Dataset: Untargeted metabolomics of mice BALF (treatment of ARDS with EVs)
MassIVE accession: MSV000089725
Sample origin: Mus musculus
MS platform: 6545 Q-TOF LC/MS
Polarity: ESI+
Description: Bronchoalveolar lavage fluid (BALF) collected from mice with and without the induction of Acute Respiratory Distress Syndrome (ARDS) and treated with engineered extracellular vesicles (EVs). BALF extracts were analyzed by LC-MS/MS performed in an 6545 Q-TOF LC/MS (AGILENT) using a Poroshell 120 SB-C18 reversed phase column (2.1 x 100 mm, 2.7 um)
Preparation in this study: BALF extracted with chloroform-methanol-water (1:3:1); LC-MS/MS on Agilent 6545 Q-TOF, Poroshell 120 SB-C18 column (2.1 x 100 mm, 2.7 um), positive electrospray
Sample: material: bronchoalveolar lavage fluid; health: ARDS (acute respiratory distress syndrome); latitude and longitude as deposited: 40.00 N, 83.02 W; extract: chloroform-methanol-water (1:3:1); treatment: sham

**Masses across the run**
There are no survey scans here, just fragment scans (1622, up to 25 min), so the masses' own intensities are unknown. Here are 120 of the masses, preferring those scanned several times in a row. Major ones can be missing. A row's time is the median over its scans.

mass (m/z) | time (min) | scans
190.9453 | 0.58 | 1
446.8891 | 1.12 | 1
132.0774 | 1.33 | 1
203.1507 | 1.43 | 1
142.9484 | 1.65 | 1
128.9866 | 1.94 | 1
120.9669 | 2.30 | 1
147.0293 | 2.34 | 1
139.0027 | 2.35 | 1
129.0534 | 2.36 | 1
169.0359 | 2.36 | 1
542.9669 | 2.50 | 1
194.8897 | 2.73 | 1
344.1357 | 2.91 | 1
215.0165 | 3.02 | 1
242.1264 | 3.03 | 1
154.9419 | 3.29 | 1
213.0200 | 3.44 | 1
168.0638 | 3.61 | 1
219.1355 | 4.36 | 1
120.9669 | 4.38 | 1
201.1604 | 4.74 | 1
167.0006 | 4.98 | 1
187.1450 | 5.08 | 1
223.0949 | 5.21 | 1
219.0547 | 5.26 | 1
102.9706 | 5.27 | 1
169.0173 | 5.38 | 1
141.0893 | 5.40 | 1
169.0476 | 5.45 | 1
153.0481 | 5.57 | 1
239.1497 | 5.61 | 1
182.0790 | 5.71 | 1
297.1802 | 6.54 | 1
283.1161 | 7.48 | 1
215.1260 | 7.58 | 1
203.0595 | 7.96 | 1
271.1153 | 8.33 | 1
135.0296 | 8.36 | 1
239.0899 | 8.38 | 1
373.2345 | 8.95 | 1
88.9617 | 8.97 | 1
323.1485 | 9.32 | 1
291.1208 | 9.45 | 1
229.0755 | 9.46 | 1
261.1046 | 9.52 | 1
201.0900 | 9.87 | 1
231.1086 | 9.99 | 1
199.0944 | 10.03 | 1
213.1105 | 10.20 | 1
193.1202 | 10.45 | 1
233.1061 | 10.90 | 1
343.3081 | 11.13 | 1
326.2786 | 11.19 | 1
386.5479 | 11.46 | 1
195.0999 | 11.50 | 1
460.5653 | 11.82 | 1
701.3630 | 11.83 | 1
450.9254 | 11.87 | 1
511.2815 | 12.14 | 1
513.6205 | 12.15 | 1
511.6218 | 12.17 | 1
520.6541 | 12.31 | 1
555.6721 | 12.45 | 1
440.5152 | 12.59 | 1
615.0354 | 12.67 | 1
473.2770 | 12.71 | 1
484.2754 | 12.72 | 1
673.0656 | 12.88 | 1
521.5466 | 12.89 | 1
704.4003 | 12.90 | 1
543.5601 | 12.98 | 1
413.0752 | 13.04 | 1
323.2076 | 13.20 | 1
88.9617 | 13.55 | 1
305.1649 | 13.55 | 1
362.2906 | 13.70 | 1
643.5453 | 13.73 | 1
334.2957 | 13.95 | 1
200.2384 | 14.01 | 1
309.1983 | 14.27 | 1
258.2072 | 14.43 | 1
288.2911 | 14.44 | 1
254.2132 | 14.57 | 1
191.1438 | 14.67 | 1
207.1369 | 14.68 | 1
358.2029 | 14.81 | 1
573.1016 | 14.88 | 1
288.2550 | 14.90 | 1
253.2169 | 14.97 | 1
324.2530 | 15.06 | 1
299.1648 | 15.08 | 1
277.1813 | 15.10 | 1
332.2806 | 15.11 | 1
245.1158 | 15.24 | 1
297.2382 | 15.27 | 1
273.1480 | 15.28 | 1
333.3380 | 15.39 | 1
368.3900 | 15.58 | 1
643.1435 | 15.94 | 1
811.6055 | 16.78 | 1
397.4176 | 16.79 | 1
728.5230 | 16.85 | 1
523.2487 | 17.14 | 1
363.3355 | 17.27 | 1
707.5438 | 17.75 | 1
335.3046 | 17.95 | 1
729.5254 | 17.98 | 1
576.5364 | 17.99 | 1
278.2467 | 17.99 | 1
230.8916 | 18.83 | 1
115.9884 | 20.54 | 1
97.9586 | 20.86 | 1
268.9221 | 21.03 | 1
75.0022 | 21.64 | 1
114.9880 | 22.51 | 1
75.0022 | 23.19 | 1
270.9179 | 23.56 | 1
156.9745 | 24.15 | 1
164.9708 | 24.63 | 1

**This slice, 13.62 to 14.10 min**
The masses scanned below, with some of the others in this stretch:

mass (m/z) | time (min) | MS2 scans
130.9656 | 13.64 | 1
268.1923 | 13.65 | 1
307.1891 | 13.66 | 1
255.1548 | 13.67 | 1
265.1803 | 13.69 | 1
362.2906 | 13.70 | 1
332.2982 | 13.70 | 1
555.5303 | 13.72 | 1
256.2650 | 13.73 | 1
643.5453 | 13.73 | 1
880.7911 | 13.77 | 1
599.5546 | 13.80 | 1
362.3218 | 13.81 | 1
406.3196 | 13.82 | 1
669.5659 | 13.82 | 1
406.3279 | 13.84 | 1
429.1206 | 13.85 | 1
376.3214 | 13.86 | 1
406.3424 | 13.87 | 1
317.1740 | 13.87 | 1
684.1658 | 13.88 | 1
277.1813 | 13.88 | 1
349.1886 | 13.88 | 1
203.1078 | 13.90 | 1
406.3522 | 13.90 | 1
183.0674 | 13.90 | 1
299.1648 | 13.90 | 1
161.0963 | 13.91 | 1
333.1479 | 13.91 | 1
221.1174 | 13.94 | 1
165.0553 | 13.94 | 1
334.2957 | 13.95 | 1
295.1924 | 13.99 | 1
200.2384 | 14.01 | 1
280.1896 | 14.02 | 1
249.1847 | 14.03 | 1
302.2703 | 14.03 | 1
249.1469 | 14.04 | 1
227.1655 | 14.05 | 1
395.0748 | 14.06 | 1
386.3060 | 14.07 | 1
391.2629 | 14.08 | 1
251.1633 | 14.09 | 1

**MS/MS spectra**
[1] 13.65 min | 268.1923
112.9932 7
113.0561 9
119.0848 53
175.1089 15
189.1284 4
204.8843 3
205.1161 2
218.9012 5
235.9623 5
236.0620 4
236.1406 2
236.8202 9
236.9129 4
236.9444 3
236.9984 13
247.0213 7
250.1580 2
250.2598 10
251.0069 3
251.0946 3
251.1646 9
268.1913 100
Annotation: Ion formula C15H26NO3+; adduct and structure open.

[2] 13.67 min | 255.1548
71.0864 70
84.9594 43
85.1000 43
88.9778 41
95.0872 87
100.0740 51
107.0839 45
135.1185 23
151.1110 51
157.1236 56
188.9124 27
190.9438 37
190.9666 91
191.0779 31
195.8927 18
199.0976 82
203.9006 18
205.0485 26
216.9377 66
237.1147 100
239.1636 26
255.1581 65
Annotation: No confident formula. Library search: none.

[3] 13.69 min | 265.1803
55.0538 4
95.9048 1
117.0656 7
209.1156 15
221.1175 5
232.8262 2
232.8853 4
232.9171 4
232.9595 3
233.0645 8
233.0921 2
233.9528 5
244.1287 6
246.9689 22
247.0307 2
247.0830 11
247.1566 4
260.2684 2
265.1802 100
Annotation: Precursor loses C4H8 to 209.1156. No confident formula. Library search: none.

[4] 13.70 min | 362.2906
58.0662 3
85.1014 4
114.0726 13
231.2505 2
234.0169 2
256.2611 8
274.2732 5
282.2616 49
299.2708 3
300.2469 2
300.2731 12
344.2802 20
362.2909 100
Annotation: Precursor loses H2O to 344.2802. No confident formula. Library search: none.

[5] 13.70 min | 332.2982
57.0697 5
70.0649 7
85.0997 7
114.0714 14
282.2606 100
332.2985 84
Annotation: No confident formula. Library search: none.

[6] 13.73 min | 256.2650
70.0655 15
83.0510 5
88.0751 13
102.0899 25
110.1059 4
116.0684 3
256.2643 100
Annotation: Ion formula C16H34NO+; adduct and structure open. This scan alone may not settle the call.

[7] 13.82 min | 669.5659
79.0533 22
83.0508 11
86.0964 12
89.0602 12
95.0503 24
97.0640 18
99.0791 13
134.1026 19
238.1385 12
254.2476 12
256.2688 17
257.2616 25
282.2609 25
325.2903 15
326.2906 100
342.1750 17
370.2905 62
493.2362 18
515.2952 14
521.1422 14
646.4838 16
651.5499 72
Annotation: Precursor loses H2O to 651.5499. No confident formula. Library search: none.

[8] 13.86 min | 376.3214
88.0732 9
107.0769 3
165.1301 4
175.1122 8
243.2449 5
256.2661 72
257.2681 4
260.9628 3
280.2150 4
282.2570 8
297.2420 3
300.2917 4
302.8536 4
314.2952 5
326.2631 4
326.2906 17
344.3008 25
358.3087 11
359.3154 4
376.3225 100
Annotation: Ion formula C24H42NO2+; adduct and structure open. This scan alone may not settle the call. Much of the strong signal is not assigned to this ion.

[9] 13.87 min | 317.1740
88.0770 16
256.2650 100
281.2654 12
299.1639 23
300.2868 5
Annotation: Best ion formula, uncertain: C17H26NaO4+. This ion alone may not settle the call. Much of the strong signal is not assigned to this ion.

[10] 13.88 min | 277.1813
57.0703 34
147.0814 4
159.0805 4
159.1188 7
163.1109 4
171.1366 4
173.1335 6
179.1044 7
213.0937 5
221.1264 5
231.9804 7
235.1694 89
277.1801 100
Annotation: Ion C17H25O3+, likely [M+H]+ of C17H24O3; structure open. (p = 0.83).
Annotated peaks: 57.0703 C4H9+; 147.0814 C10H11O+; 159.0805 C11H11O+; 163.1109 C11H15O+; 173.1335 C13H17+; 235.1694 C15H23O2+ (loss of C2H2O); 277.1801 precursor
Possible structures for C17H24O3 [M+H]+ (probability): (2,6-ditert-butyl-4-formylphenyl) acetate, CC(=O)Oc1c(C(C)(C)C)cc(C=O)cc1C(C)(C)C (7%); (3,6-ditert-butyl-2-formylphenyl) acetate, CC(=O)Oc1c(C(C)(C)C)ccc(C(C)(C)C)c1C=O (4%); C=C1C(C2C(CCC(C)=O)C2(C)C)=CCC1OC(C)=O (4%); something else (85%)

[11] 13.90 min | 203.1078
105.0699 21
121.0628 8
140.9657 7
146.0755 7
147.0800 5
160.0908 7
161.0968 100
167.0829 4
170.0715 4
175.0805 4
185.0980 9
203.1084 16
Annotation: Ion formula C13H15O2+; adduct and structure open. This scan alone may not settle the call. (p = 0.96).
Annotated peaks: 105.0699 C8H9+ (loss of C5H6O2); 147.0800 C10H11O+ (loss of C3H4O); 161.0968 C11H13O+ (loss of C2H2O); 203.1084 precursor

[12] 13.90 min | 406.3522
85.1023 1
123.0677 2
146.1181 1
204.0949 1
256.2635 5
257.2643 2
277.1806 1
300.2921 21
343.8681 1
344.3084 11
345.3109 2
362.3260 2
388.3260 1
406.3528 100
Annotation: Ion formula C22H48NO5+; adduct and structure open. This scan alone may not settle the call.

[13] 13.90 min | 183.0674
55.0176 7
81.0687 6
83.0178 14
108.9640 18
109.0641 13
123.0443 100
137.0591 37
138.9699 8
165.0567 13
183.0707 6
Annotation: Precursor loses H2O to 165.0567. No confident formula. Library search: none.

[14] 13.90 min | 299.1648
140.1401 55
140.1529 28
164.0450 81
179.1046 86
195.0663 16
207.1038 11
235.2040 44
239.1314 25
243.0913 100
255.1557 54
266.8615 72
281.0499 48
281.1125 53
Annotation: Appears at about the same time as scan 10, and together they fit one molecule, C17H24O3, as [M+H]+ there and [M+Na]+ here. So this ion is probably C17H24NaO3+.

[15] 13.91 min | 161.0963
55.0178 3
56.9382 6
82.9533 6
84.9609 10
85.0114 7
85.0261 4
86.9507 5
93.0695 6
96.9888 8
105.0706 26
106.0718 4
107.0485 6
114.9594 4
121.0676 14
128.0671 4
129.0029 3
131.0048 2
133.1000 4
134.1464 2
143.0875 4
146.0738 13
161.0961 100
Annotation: Ion formula C11H13O+; adduct and structure open.

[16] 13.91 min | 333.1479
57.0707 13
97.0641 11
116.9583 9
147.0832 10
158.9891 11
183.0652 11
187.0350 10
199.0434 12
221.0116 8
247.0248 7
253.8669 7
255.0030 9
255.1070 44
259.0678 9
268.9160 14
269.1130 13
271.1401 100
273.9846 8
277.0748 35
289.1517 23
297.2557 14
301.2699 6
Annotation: No confident formula. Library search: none.

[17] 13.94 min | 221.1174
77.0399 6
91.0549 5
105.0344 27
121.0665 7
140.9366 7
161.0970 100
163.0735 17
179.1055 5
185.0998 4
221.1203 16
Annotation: Ion C13H17O3+, likely [M+H]+ of C13H16O3; structure open. This scan alone may not settle the call. (p = 0.77).
Annotated peaks: 91.0549 C7H7+; 105.0344 C7H5O+; 161.0970 C11H13O+ (loss of C2H4O2); 179.1055 C11H15O2+ (loss of C2H2O)

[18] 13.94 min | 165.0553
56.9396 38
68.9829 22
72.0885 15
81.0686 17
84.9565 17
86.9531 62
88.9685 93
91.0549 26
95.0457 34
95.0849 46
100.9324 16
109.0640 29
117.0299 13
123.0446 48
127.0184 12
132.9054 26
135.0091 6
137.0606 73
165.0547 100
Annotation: Best ion formula, uncertain: C9H9O3+. Much of the strong signal is not assigned to this ion.

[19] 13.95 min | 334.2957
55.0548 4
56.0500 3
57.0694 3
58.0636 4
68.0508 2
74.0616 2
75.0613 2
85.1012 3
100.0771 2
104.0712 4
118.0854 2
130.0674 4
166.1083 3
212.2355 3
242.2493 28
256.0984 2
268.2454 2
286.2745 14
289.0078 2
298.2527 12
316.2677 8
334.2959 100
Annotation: Best ion formula, uncertain: C18H40NO4+. (p = 0.57).
Annotated peaks: 55.0548 C4H7+; 56.0500 C3H6N+; 57.0694 C4H9+; 85.1012 C6H13+; 104.0712 C4H10NO2+; 118.0854 C5H12NO2+; 166.1083 C6H16NO4+; 242.2493 C15H32NO+ (loss of C3H8O3); 286.2745 C17H36NO2+ (loss of CH4O2); 334.2959 precursor
Possible structures for C18H39NO4 [M+H]+ (probability): 3-[2,3-dihydroxypropyl(dodecyl)amino]propane-1,2-diol, CCCCCCCCCCCCN(CC(O)CO)CC(O)CO (10%); something else (90%)

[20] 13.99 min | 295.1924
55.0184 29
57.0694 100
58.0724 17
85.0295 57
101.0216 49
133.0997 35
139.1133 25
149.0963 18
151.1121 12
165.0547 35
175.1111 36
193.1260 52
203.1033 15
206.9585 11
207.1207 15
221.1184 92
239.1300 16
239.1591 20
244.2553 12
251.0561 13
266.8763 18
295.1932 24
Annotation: Ion formula C17H27O4+; adduct and structure open. This scan alone may not settle the call. (p = 0.98).
Annotated peaks: 55.0184 C3H3O+; 57.0694 C4H9+; 85.0295 C4H5O2+; 149.0963 C10H13O+; 151.1121 C10H15O+; 165.0547 C9H9O3+; 175.1111 C12H15O+; 221.1184 C13H17O3+ (loss of C4H10O); 295.1932 precursor

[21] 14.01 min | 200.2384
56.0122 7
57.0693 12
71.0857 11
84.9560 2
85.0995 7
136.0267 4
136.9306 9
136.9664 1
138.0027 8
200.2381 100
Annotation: Best ion formula, uncertain: C13H30N+. This scan alone may not settle the call.

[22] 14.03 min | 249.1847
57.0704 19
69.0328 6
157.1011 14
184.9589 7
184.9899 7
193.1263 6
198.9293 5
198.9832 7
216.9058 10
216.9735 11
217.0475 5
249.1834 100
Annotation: Best ion formula, uncertain: C14H26NaO2+. This ion alone may not settle the call.

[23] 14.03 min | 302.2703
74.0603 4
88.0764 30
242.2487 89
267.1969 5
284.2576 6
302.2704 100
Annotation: Tentatively 3-[dodecyl(2-hydroxyethyl)amino]propanoic acid, CCCCCCCCCCCCN(CCO)CCC(=O)O or a related isomer (C17H35NO3, [M+H]+). (p = 0.67).
Annotated peaks: 74.0603 C3H8NO+; 88.0764 C4H10NO+; 242.2487 C15H32NO+ (loss of C2H4O2); 284.2576 C17H34NO2+ (loss of H2O); 302.2704 precursor

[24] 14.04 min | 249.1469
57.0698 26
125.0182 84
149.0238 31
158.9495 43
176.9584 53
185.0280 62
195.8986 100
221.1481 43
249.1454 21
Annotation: Best ion formula, uncertain: C13H22NaO3+. This scan alone may not settle the call. Much of the strong signal is not assigned to this ion.

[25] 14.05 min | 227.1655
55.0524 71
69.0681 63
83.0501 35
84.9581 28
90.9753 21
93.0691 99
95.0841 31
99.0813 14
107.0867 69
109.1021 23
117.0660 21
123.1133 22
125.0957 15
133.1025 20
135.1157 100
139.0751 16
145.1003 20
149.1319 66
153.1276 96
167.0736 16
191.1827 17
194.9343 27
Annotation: Ion formula C13H23O3+; adduct and structure open. (p = 1.00).
Annotated peaks: 83.0501 C5H7O+; 93.0691 C7H9+; 99.0813 C6H11O+; 107.0867 C8H11+; 109.1021 C8H13+; 125.0957 C8H13O+; 135.1157 C10H15+ (loss of C3H8O3); 139.0751 C8H11O2+ (loss of C5H12O); 145.1003 C11H13+; 149.1319 C11H17+ (loss of C2H6O3); 153.1276 C10H17O+ (loss of C3H6O2)
Possible structures for C13H22O3 [M+H]+ (probability): Methyl dihydrojasmonate, CCCCCC1C(=O)CCC1CC(=O)OC (11%); methyl 2-[2-(3-methylbutyl)-3-oxocyclopentyl]acetate, COC(=O)CC1CCC(=O)C1CCC(C)C (6%); methyl 2-(3-oxo-2-pentan-2-ylcyclopentyl)acetate, CCCC(C)C1C(=O)CCC1CC(=O)OC (5%); something else (78%)

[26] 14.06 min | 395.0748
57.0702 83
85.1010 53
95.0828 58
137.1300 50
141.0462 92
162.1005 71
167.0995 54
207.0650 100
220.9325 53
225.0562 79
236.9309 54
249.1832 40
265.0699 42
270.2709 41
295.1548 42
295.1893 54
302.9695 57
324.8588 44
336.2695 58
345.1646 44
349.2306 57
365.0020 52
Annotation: Best ion formula, uncertain: C19H16NaO8+. Much of the strong signal is not assigned to this ion.

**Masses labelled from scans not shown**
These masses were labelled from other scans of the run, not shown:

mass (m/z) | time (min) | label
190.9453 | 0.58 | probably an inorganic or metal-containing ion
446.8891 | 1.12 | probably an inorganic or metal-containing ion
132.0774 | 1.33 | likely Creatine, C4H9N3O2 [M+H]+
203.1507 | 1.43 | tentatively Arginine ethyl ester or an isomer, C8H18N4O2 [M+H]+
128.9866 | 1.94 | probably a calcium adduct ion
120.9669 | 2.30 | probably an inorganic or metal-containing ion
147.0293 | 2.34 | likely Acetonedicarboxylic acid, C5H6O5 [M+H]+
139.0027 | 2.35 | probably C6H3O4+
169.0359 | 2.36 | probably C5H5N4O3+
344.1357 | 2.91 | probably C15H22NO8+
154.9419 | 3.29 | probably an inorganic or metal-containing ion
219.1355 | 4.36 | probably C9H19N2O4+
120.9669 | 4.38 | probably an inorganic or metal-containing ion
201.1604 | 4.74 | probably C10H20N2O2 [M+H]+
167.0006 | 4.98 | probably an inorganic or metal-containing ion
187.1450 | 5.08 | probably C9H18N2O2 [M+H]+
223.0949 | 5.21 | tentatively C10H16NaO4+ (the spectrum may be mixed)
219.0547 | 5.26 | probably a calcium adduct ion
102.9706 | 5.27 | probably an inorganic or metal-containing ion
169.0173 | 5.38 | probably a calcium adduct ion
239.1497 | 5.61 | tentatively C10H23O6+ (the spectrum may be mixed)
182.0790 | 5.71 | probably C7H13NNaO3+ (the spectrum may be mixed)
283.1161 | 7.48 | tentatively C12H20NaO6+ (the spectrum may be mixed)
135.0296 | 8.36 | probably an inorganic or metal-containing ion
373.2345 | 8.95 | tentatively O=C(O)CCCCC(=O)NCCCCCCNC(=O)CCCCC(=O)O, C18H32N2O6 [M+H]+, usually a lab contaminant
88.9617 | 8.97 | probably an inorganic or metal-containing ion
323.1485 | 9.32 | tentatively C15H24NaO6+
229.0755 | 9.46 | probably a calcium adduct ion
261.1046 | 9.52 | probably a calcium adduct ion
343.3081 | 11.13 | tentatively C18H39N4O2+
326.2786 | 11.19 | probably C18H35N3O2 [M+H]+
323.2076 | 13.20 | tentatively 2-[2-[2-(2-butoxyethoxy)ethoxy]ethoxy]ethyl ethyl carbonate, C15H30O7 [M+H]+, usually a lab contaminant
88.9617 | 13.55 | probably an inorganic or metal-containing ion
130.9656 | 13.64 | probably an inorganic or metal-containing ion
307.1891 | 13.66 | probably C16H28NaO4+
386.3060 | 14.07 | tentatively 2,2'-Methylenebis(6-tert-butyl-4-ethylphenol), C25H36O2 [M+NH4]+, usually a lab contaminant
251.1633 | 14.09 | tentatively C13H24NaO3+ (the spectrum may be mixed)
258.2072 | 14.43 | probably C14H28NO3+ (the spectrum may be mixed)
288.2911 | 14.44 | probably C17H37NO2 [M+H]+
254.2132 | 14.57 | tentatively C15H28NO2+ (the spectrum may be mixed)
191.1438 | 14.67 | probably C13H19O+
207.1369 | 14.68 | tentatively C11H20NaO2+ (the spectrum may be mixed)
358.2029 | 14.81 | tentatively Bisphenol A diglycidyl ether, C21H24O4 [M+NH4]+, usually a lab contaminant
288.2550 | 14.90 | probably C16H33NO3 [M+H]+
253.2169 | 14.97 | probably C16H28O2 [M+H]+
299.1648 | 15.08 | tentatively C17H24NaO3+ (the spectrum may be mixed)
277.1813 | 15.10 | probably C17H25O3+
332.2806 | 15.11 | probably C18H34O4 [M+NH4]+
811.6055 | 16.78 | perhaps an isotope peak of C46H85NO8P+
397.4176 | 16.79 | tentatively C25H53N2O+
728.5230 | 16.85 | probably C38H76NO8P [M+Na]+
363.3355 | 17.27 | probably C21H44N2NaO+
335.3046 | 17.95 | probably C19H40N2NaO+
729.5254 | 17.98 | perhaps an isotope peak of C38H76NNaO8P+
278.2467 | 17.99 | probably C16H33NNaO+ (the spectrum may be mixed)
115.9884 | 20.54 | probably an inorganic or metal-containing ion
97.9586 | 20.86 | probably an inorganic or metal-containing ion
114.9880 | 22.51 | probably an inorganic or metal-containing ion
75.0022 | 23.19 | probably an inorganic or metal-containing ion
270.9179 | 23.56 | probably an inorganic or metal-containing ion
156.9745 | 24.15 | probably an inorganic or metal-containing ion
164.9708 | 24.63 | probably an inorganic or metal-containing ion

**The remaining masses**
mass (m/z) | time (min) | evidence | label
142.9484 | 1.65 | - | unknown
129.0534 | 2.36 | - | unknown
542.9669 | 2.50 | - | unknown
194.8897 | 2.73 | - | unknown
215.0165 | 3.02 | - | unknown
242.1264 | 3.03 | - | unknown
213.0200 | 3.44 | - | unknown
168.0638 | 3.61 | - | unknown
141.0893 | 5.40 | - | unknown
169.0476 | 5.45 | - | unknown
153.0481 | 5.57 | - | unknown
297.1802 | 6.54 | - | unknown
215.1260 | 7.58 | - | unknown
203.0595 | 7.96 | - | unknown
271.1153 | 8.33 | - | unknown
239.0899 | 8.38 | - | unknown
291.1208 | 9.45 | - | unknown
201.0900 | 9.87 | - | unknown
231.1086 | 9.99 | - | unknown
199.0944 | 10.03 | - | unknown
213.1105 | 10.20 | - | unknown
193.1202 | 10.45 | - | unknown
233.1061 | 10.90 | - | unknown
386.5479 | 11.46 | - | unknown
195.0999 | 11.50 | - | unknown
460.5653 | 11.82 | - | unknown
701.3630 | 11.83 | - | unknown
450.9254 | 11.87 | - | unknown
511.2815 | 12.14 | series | likely an ethoxylated polymer, one of a series with steps of C2H4O
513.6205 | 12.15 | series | likely an ethoxylated polymer, one of a series with steps of C2H4O
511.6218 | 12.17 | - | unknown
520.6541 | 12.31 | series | likely an ethoxylated polymer, one of a series with steps of C2H4O
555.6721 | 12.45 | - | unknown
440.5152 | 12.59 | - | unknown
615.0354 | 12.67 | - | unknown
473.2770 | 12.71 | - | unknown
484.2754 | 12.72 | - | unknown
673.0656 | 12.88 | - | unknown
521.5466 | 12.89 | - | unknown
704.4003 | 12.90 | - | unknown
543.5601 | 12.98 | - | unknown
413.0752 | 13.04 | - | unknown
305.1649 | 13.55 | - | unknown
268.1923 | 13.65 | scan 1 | probably C15H26NO3+
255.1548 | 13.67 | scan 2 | unknown
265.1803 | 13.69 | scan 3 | unknown
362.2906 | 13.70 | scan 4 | unknown
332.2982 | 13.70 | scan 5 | unknown
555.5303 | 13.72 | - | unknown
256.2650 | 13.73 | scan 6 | probably C16H34NO+
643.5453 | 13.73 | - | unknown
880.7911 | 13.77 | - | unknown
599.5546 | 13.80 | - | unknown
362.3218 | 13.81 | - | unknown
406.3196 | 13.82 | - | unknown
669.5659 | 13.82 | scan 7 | unknown
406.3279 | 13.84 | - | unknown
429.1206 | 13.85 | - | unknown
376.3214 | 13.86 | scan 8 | probably C24H42NO2+ (the spectrum may be mixed)
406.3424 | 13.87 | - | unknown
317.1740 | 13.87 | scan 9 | tentatively C17H26NaO4+ (the spectrum may be mixed)
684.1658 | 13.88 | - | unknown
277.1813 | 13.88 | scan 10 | probably C17H24O3 [M+H]+
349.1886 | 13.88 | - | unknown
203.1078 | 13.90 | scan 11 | probably C13H15O2+
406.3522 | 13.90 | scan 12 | probably C22H48NO5+
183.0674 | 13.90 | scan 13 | unknown
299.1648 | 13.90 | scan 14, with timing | probably [M+Na]+ of the molecule that gives 277.1813 (C17H24O3)
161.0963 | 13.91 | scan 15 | probably C11H13O+
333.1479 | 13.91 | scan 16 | unknown
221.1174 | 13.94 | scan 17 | probably C13H16O3 [M+H]+
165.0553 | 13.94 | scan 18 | tentatively C9H9O3+ (the spectrum may be mixed)
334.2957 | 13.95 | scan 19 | tentatively C18H40NO4+
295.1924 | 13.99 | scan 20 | probably C17H27O4+
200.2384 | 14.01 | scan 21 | tentatively C13H30N+
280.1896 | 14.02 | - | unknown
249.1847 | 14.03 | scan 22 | tentatively C14H26NaO2+
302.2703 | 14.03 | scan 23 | tentatively 3-[dodecyl(2-hydroxyethyl)amino]propanoic acid or an isomer, C17H35NO3 [M+H]+, usually a lab contaminant
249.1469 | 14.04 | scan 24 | tentatively C13H22NaO3+ (the spectrum may be mixed)
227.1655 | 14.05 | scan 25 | C13H23O3+
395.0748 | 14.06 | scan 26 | tentatively C19H16NaO8+ (the spectrum may be mixed)
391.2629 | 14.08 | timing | probably [M+Na]+ of the molecule that gives 386.3060 (C25H36O2), usually a lab contaminant
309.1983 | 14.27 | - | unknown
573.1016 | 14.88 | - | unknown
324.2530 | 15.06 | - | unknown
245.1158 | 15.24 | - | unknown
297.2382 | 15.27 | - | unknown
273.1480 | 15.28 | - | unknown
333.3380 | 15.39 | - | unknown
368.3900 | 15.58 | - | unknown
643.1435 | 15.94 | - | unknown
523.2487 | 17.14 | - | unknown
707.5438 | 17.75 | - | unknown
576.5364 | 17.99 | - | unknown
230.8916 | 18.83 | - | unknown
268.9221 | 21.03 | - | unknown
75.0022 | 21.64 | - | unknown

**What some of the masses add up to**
- At 13.88 min, 2 masses probably come from one molecule, C17H24O3: 277.1813 [M+H]+ and 299.1648 [M+Na]+.
- At 14.07 min, 2 masses probably come from one molecule, tentatively 2,2'-Methylenebis(6-tert-butyl-4-ethylphenol) (C25H36O2), usually a lab contaminant: 386.3060 [M+NH4]+ and 391.2629 [M+Na]+.